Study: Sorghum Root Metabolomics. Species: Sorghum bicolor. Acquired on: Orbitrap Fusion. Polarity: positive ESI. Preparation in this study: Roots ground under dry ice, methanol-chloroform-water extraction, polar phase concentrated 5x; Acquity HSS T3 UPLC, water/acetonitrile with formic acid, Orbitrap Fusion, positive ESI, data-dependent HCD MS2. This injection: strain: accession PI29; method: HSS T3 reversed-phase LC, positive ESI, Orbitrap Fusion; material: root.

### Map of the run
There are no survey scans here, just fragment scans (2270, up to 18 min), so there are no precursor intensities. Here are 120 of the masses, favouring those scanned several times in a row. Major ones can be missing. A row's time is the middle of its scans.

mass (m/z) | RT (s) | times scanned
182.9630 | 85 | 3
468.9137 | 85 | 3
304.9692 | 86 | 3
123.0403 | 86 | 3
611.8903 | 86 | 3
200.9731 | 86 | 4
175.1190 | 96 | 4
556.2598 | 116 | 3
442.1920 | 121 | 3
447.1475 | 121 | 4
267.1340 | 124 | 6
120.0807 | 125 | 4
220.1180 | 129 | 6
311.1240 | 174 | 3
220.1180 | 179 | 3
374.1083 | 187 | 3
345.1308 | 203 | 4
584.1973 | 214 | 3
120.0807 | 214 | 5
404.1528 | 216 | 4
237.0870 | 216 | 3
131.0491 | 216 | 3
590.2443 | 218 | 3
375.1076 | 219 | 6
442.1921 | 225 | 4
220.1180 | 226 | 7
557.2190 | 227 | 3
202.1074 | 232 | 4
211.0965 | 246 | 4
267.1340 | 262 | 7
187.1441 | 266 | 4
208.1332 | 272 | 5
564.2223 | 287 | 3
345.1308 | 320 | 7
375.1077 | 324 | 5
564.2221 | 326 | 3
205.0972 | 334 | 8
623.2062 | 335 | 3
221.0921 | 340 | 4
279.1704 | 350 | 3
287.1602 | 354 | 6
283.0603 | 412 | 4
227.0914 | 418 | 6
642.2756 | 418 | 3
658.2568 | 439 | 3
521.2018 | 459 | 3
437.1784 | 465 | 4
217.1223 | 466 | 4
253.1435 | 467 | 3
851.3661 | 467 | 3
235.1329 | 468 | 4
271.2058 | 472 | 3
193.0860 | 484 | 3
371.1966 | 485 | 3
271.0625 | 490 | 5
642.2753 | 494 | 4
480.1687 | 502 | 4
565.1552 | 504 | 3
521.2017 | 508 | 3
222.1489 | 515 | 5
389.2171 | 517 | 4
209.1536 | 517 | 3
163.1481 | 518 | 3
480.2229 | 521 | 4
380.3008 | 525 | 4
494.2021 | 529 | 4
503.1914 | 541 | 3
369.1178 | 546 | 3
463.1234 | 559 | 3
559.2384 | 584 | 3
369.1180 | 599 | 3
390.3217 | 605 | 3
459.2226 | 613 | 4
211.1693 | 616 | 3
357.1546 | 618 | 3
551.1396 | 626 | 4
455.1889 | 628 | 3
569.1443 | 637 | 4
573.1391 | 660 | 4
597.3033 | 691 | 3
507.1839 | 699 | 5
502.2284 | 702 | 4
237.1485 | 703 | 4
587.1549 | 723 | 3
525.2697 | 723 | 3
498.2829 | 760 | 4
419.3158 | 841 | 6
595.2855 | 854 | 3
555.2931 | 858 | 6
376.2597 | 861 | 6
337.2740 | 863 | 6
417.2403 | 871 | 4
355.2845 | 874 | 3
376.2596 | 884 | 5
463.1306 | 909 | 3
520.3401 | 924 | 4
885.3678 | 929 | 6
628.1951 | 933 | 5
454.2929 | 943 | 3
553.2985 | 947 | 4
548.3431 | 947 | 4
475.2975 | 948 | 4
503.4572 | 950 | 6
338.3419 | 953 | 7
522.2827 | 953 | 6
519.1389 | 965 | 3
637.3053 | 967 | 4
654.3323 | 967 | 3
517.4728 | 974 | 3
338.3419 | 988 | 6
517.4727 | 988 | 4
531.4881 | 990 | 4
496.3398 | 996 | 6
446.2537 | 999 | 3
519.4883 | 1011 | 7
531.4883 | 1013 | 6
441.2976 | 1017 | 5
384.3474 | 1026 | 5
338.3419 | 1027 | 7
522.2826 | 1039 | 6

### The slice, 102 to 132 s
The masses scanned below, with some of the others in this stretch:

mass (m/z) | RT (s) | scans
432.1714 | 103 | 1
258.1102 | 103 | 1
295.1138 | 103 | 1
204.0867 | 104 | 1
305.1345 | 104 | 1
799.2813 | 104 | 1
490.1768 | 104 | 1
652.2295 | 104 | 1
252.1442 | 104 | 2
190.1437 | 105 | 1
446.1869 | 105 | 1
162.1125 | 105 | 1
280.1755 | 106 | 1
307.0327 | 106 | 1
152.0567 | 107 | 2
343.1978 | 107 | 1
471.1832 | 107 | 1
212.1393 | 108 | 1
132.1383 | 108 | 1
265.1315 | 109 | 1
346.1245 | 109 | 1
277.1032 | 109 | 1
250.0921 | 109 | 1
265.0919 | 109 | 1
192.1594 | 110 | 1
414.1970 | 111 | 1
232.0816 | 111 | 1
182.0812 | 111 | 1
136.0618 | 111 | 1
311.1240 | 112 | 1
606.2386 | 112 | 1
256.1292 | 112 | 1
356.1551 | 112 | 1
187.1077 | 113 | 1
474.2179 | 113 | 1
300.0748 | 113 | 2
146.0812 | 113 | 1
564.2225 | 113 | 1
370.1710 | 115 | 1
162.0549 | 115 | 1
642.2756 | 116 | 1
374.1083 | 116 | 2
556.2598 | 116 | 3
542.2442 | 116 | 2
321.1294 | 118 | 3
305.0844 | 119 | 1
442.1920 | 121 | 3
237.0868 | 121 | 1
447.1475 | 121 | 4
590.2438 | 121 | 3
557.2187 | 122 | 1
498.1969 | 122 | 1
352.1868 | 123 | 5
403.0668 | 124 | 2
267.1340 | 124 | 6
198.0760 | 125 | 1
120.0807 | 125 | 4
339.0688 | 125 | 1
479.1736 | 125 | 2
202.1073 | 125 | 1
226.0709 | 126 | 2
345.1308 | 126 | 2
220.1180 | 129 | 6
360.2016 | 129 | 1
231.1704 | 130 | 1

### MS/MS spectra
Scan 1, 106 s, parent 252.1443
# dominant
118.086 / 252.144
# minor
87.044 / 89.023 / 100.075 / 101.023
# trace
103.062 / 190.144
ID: Tentative composition C10H22NO6+. (p = 0.60).
Peak formulas, by exact mass:
  m/z 87.044 C4H7O2+
  m/z 89.023 C3H5O3+
  m/z 100.075 C5H10NO+
  m/z 101.023 C4H5O3+
  m/z 118.086 C5H12NO2+
  m/z 190.144 C9H20NO3+
  m/z 252.144 C10H22NO6+ (precursor)

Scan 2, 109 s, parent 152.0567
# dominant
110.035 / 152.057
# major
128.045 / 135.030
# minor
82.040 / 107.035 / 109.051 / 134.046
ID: C5H5N5O, seen as [M+H]+. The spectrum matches guanine, Nc1nc(=O)c2[nH]cnc2[nH]1 (MSI level 2). A positional isomer or stereoisomer could give the same spectrum. Belongs to Imidazopyrimidines.
Peak formulas, by exact mass:
  m/z 109.051 C4H5N4+
  m/z 110.035 C4H4N3O+
  m/z 134.046 C5H4N5+
  m/z 135.030 C5H3N4O+
  m/z 152.057 C5H6N5O+ (precursor)

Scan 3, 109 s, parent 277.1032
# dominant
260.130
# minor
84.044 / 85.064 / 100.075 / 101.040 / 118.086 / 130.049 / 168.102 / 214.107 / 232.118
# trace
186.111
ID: Tentative composition C10H17N2O7+. Another ion of the same compound would help confirm this. Some main peaks are unassigned, so the spectrum may be mixed.

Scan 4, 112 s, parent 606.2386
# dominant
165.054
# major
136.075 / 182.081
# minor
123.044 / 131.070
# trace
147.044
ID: Tentative composition C26H40NO15+. (p = 0.79).
Peak formulas, by exact mass:
  m/z 123.044 C7H7O2+
  m/z 131.070 C6H11O3+
  m/z 136.075 C8H10NO+
  m/z 147.044 C9H7O2+
  m/z 165.054 C9H9O3+
  m/z 182.081 C9H12NO3+

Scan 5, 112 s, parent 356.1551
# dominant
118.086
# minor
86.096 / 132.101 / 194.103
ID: Small ions: 132.101 C6H14NO2+, 118.086 C5H12NO2+, 86.096 C5H12N+. Candidate ion formulas, none certain: C13H26NO10+ 0.75. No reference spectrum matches.

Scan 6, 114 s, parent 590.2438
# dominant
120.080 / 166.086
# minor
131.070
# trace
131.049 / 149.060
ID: The ion is C26H40NO14+. (p = 0.99). Likely class: Carboxylic acids and derivatives.
Peak formulas, by exact mass:
  m/z 120.080 C8H10N+
  m/z 131.070 C6H11O3+
  m/z 149.060 C9H9O2+
  m/z 166.086 C9H12NO2+

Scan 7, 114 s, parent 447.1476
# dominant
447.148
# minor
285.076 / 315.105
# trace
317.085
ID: The ion is C17H28NaO12+. Another ion of the same compound would help confirm this.

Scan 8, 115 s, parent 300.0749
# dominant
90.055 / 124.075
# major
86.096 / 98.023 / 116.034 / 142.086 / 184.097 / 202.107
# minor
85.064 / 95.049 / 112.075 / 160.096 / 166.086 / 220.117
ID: Likely formula C9H17NO8S ([M+H]+, ion C9H18NO8S+). (p = 0.99). Likely class: Carboxylic acids and derivatives.
Candidates for C9H17NO8S [M+H]+, with the chance of each:
  0.14 CC(C)(COS(=O)(=O)O)C(O)C(=O)NCCC(=O)O (in silico)
  0.04 CC(C)(CO)C(OS(=O)(=O)O)C(=O)NCCC(=O)O (in silico)
  0.03 CC(C)(CO)C(O)C(=O)NCCC(=O)OS(=O)(=O)O
  0.79 something else
Peak formulas, by exact mass:
  m/z 85.064 C5H9O+
  m/z 86.096 C5H12N+
  m/z 90.055 C3H8NO2+
  m/z 95.049 C6H7O+
  m/z 98.023 C4H4NO2+
  m/z 112.075 C6H10NO+
  m/z 116.034 C4H6NO3+
  m/z 124.075 C7H10NO+
  m/z 142.086 C7H12NO2+
  m/z 160.096 C7H14NO3+
  m/z 202.107 C9H16NO4+
  m/z 220.117 C9H18NO5+

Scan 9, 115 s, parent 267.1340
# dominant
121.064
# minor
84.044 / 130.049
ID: Tentatively gamma-glutamyltyramine, NC(CCC(=O)NCCc1ccc(O)cc1)C(=O)O or a related isomer (C13H18N2O4, [M+H]+). (p = 0.53). Likely class: Carboxylic acids and derivatives.
Candidates for C13H18N2O4 [M+H]+, with the chance of each:
  0.41 gamma-glutamyltyramine, NC(CCC(=O)NCCc1ccc(O)cc1)C(=O)O
  0.03 NC(=O)CCC(NCCc1ccc(O)cc1)C(=O)O
  0.56 something else
Peak formulas, by exact mass:
  m/z 84.044 C4H6NO+
  m/z 121.064 C8H9O+
  m/z 130.049 C5H8NO3+

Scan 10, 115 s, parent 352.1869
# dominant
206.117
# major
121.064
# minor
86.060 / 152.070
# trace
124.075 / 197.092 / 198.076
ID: Likely formula C17H25N3O5 ([M+H]+, ion C17H26N3O5+). (p = 0.99). Likely class: Carboxylic acids and derivatives.
Candidates for C17H25N3O5 [M+H]+, with the chance of each:
  0.22 NC(CCC(=O)NCCCC(=O)NCCc1ccc(O)cc1)C(=O)O (in silico)
  0.78 something else
Peak formulas, by exact mass:
  m/z 86.060 C4H8NO+
  m/z 121.064 C8H9O+
  m/z 124.075 C7H10NO+
  m/z 152.070 C8H10NO2+
  m/z 206.117 C12H16NO2+

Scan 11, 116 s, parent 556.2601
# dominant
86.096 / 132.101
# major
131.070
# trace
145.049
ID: Tentative composition C23H42NO14+. (p = 0.81).
Peak formulas, by exact mass:
  m/z 86.096 C5H12N+
  m/z 131.070 C6H11O3+
  m/z 132.101 C6H14NO2+
  m/z 145.049 C6H9O4+

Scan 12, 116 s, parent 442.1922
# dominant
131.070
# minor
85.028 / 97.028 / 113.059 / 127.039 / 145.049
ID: Likely formula C17H28O12 ([M+NH4]+, ion C17H32NO12+). (p = 0.98).
Peak formulas, by exact mass:
  m/z 85.028 C4H5O2+
  m/z 97.028 C5H5O2+
  m/z 113.059 C6H9O2+
  m/z 127.039 C6H7O3+
  m/z 131.070 C6H11O3+
  m/z 145.049 C6H9O4+

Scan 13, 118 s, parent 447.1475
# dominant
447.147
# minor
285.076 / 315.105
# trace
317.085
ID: Elutes with scan 12, and the two masses fit one molecule, C17H28O12, as [M+NH4]+ there and [M+Na]+ here. The ion is then C17H28NaO12+.

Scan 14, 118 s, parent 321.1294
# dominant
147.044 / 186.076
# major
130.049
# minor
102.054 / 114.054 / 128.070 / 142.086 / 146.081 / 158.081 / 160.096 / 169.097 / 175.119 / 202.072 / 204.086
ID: Likely formula C12H20N2O8 ([M+H]+, ion C12H21N2O8+). (p = 0.95). Likely class: Carboxylic acids and derivatives.
Candidates for C12H20N2O8 [M+H]+, with the chance of each:
  0.14 3-epi-3-hydroxy-2'-deoxymugineic acid, O=C(O)C(O)CCNC(CCN1CC(O)C1C(=O)O)C(=O)O
  0.86 something else
Peak formulas, by exact mass:
  m/z 102.054 C4H8NO2+
  m/z 114.054 C5H8NO2+
  m/z 128.070 C6H10NO2+
  m/z 130.049 C5H8NO3+
  m/z 142.086 C7H12NO2+
  m/z 146.081 C6H12NO3+
  m/z 147.044 C9H7O2+
  m/z 158.081 C7H12NO3+
  m/z 160.096 C7H14NO3+
  m/z 169.097 C8H13N2O2+
  m/z 186.076 C8H12NO4+
  m/z 204.086 C8H14NO5+

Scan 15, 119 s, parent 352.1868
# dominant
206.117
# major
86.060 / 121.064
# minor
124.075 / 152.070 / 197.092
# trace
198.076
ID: Likely formula C17H25N3O5 ([M+H]+, ion C17H26N3O5+). (p = 0.99). Likely class: Carboxylic acids and derivatives.
Candidates for C17H25N3O5 [M+H]+, with the chance of each:
  0.22 NC(CCC(=O)NCCCC(=O)NCCc1ccc(O)cc1)C(=O)O (in silico)
  0.78 something else
Peak formulas, by exact mass:
  m/z 86.060 C4H8NO+
  m/z 121.064 C8H9O+
  m/z 124.075 C7H10NO+
  m/z 152.070 C8H10NO2+
  m/z 197.092 C9H13N2O3+
  m/z 198.076 C9H12NO4+
  m/z 206.117 C12H16NO2+

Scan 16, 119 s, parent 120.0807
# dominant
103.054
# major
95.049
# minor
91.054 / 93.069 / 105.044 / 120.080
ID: The ion is C8H10N+. (p = 1.00).
Peak formulas, by exact mass:
  m/z 91.054 C7H7+
  m/z 93.069 C7H9+
  m/z 103.054 C8H7+
  m/z 120.080 C8H10N+ (precursor)

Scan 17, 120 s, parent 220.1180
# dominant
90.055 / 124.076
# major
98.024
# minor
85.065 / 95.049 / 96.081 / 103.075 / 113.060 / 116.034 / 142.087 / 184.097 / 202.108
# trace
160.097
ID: C9H17NO5, seen as [M+H]+. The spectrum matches pantothenic acid, CC(C)(CO)C(O)C(=O)NCCC(=O)O (MSI level 2). (Organooxygen compounds).
Peak formulas, by exact mass:
  m/z 85.065 C5H9O+
  m/z 90.055 C3H8NO2+
  m/z 95.049 C6H7O+
  m/z 98.024 C4H4NO2+
  m/z 116.034 C4H6NO3+ (piece *C(=O)NCCC(=O)O)
  m/z 124.076 C7H10NO+
  m/z 142.087 C7H12NO2+

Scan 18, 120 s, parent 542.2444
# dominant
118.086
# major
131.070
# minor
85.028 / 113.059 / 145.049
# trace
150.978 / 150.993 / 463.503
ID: Tentative composition C22H40NO14+. (p = 0.53).
Peak formulas, by exact mass:
  m/z 85.028 C4H5O2+
  m/z 113.059 C6H9O2+
  m/z 118.086 C5H12NO2+
  m/z 131.070 C6H11O3+
  m/z 145.049 C6H9O4+

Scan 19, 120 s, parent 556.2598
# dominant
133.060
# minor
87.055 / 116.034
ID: Tentative composition C23H42NO14+. A better scan would help confirm this. Some main peaks are unassigned, so the spectrum may be mixed.

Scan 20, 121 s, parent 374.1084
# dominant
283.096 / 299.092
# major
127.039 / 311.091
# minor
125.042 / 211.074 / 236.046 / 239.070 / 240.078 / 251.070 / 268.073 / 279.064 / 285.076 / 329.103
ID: The ion is C15H20NO10+. A better scan would help confirm this. Some main peaks are unassigned, so the spectrum may be mixed.

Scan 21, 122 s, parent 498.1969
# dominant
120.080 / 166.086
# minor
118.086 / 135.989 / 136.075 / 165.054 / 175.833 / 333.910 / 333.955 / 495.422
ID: Tentative composition C23H32NO11+. (p = 0.74).
Peak formulas, by exact mass:
  m/z 118.086 C5H12NO2+
  m/z 120.080 C8H10N+
  m/z 136.075 C8H10NO+
  m/z 165.054 C9H9O3+
  m/z 166.086 C9H12NO2+

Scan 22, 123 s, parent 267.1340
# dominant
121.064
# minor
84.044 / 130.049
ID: Tentatively gamma-glutamyltyramine, NC(CCC(=O)NCCc1ccc(O)cc1)C(=O)O or a related isomer (C13H18N2O4, [M+H]+). (p = 0.52). Likely class: Carboxylic acids and derivatives.
Candidates for C13H18N2O4 [M+H]+, with the chance of each:
  0.42 gamma-glutamyltyramine, NC(CCC(=O)NCCc1ccc(O)cc1)C(=O)O
  0.58 something else
Peak formulas, by exact mass:
  m/z 84.044 C4H6NO+
  m/z 121.064 C8H9O+
  m/z 130.049 C5H8NO3+

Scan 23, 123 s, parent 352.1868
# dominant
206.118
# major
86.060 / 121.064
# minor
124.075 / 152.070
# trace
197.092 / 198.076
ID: Likely formula C17H25N3O5 ([M+H]+, ion C17H26N3O5+). (p = 0.99). Likely class: Carboxylic acids and derivatives.
Candidates for C17H25N3O5 [M+H]+, with the chance of each:
  0.22 NC(CCC(=O)NCCCC(=O)NCCc1ccc(O)cc1)C(=O)O (in silico)
  0.78 something else
Peak formulas, by exact mass:
  m/z 86.060 C4H8NO+
  m/z 121.064 C8H9O+
  m/z 124.075 C7H10NO+
  m/z 152.070 C8H10NO2+
  m/z 206.118 C12H16NO2+

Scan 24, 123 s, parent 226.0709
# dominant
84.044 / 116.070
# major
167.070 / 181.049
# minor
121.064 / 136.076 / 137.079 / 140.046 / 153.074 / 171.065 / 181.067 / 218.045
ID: Tentative composition C10H12NO5+. (p = 0.70).
Peak formulas, by exact mass:
  m/z 84.044 C4H6NO+
  m/z 121.064 C8H9O+
  m/z 136.076 C8H10NO+
  m/z 140.046 C7H8O3+•
  m/z 167.070 C9H11O3+
  m/z 171.065 C8H11O4+
  m/z 181.049 C9H9O4+

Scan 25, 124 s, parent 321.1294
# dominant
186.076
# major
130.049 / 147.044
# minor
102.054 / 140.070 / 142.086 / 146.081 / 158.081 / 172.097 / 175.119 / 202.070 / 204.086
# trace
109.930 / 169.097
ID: Likely formula C12H20N2O8 ([M+H]+, ion C12H21N2O8+). (p = 0.95). Likely class: Carboxylic acids and derivatives.
Candidates for C12H20N2O8 [M+H]+, with the chance of each:
  0.14 3-epi-3-hydroxy-2'-deoxymugineic acid, O=C(O)C(O)CCNC(CCN1CC(O)C1C(=O)O)C(=O)O
  0.86 something else
Peak formulas, by exact mass:
  m/z 102.054 C4H8NO2+
  m/z 130.049 C5H8NO3+
  m/z 140.070 C7H10NO2+
  m/z 142.086 C7H12NO2+
  m/z 146.081 C6H12NO3+
  m/z 147.044 C9H7O2+
  m/z 158.081 C7H12NO3+
  m/z 169.097 C8H13N2O2+
  m/z 172.097 C8H14NO3+
  m/z 186.076 C8H12NO4+
  m/z 202.070 C8H12NO5+
  m/z 204.086 C8H14NO5+

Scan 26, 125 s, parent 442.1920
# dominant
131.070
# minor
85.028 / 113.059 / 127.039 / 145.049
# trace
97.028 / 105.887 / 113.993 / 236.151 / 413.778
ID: Likely formula C17H28O12 ([M+NH4]+, ion C17H32NO12+). (p = 0.97).
Peak formulas, by exact mass:
  m/z 85.028 C4H5O2+
  m/z 113.059 C6H9O2+
  m/z 127.039 C6H7O3+
  m/z 131.070 C6H11O3+
  m/z 145.049 C6H9O4+

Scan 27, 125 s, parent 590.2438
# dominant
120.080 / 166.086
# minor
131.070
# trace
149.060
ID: The ion is C26H40NO14+. (p = 0.99). Likely class: Carboxylic acids and derivatives.
Peak formulas, by exact mass:
  m/z 120.080 C8H10N+
  m/z 131.070 C6H11O3+
  m/z 149.060 C9H9O2+
  m/z 166.086 C9H12NO2+

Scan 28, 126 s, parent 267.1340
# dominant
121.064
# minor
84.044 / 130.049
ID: Tentatively gamma-glutamyltyramine, NC(CCC(=O)NCCc1ccc(O)cc1)C(=O)O or a related isomer (C13H18N2O4, [M+H]+). (p = 0.52). Likely class: Carboxylic acids and derivatives.
Candidates for C13H18N2O4 [M+H]+, with the chance of each:
  0.42 gamma-glutamyltyramine, NC(CCC(=O)NCCc1ccc(O)cc1)C(=O)O
  0.58 something else
Peak formulas, by exact mass:
  m/z 84.044 C4H6NO+
  m/z 121.064 C8H9O+
  m/z 130.049 C5H8NO3+

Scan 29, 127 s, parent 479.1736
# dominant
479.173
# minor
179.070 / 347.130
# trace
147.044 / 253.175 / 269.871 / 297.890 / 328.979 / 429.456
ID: Likely formula C18H32O13 ([M+Na]+, ion C18H32NaO13+). A better scan would help confirm this. (p = 0.91).
Peak formulas, by exact mass:
  m/z 147.044 C9H7O2+
  m/z 179.070 C10H11O3+
  m/z 347.130 C13H24NaO9+
  m/z 479.173 C18H32NaO13+ (precursor)

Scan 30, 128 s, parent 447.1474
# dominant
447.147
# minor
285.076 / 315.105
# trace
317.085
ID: Appears at about the same time as scan 12, and together they fit one molecule, C17H28O12, as [M+NH4]+ there and [M+Na]+ here. That would make the ion C17H28NaO12+.

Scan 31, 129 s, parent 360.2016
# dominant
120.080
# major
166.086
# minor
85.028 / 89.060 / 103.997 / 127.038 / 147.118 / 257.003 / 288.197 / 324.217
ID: Candidate ion formulas, none certain: C17H30NO7+ 0.86. Under C17H30NO7+: assigned ions: 166.086 C9H12NO2+, 127.038 C6H7O3+, 89.060 C4H9O2+, 85.028 C4H5O2+. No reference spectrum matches.

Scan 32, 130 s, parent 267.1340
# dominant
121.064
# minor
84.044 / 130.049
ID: Tentatively gamma-glutamyltyramine, NC(CCC(=O)NCCc1ccc(O)cc1)C(=O)O or a related isomer (C13H18N2O4, [M+H]+). (p = 0.52). Likely class: Carboxylic acids and derivatives.
Candidates for C13H18N2O4 [M+H]+, with the chance of each:
  0.42 gamma-glutamyltyramine, NC(CCC(=O)NCCc1ccc(O)cc1)C(=O)O
  0.58 something else
Peak formulas, by exact mass:
  m/z 84.044 C4H6NO+
  m/z 121.064 C8H9O+
  m/z 130.049 C5H8NO3+

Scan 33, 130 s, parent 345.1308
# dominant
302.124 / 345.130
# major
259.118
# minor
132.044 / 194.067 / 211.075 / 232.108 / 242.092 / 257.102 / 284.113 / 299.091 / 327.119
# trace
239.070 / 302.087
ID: Probably not a sample metabolite as such: calcium adduct ion, CaC11H26N2O6Na+. (p = 0.56)

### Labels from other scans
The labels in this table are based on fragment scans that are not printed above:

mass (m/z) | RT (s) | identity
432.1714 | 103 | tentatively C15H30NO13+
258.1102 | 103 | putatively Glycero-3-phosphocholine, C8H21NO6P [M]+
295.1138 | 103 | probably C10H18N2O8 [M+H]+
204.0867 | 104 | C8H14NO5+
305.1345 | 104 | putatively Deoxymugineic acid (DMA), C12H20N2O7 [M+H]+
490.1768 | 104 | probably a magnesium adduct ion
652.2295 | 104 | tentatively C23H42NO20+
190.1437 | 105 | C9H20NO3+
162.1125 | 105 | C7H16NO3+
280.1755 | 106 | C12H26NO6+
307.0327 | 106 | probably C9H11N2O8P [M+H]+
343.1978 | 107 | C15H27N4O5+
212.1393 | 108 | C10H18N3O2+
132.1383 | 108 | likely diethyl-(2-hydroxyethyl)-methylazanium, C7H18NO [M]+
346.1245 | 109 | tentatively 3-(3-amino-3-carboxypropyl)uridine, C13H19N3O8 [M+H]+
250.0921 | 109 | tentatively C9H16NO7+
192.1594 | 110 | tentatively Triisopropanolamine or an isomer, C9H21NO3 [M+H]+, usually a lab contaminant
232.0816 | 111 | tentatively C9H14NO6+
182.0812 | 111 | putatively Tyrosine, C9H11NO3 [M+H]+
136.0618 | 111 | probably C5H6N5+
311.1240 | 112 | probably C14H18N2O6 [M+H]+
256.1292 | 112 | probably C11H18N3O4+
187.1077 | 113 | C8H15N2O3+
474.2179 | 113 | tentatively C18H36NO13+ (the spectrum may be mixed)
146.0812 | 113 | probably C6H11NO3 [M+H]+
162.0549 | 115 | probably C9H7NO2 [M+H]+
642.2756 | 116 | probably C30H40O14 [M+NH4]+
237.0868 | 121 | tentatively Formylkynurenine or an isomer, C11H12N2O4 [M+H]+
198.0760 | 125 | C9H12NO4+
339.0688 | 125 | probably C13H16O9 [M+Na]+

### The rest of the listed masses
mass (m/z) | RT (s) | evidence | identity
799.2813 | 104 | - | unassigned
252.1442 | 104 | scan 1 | tentatively C10H22NO6+
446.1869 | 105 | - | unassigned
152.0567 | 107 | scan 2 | putatively guanine, C5H5N5O [M+H]+
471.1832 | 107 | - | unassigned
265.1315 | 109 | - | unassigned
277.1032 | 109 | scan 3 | tentatively C10H17N2O7+ (the spectrum may be mixed)
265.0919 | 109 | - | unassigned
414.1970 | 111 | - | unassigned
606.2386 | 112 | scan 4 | tentatively C26H40NO15+
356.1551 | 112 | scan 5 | unassigned
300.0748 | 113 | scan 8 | probably C9H17NO8S [M+H]+
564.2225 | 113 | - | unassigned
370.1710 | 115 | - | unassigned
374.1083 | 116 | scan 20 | probably C15H20NO10+ (the spectrum may be mixed)
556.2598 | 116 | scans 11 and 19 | tentatively C23H42NO14+
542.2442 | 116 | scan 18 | tentatively C22H40NO14+
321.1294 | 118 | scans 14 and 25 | probably C12H20N2O8 [M+H]+
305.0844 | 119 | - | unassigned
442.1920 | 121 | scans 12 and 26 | probably C17H28O12 [M+NH4]+
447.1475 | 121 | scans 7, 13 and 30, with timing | probably [M+Na]+ of the molecule that gives 442.1920 (C17H28O12)
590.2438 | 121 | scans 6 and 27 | C26H40NO14+
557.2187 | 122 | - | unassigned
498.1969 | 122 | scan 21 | tentatively C23H32NO11+
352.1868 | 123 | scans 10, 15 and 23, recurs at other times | probably C17H25N3O5 [M+H]+ (perhaps background, or a peak's tail)
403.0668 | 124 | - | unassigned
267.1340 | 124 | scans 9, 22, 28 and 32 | tentatively gamma-glutamyltyramine or an isomer, C13H18N2O4 [M+H]+
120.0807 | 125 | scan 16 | C8H10N+
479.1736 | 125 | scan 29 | probably C18H32O13 [M+Na]+
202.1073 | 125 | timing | probably [M+H-H2O]+ of the molecule that gives 220.1180 (putatively pantothenic acid)
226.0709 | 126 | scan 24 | tentatively C10H12NO5+
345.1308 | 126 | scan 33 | probably a calcium adduct ion
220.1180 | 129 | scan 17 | putatively pantothenic acid, C9H17NO5 [M+H]+
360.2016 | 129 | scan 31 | unassigned
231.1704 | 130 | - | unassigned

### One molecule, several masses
- At 121 s, 2 masses probably come from one molecule, C17H28O12: 442.1920 [M+NH4]+ and 447.1475 [M+Na]+.
- At 129 s, 2 masses probably come from one molecule, putatively pantothenic acid (C9H17NO5): 220.1180 [M+H]+ and 202.1073 [M+H-H2O]+.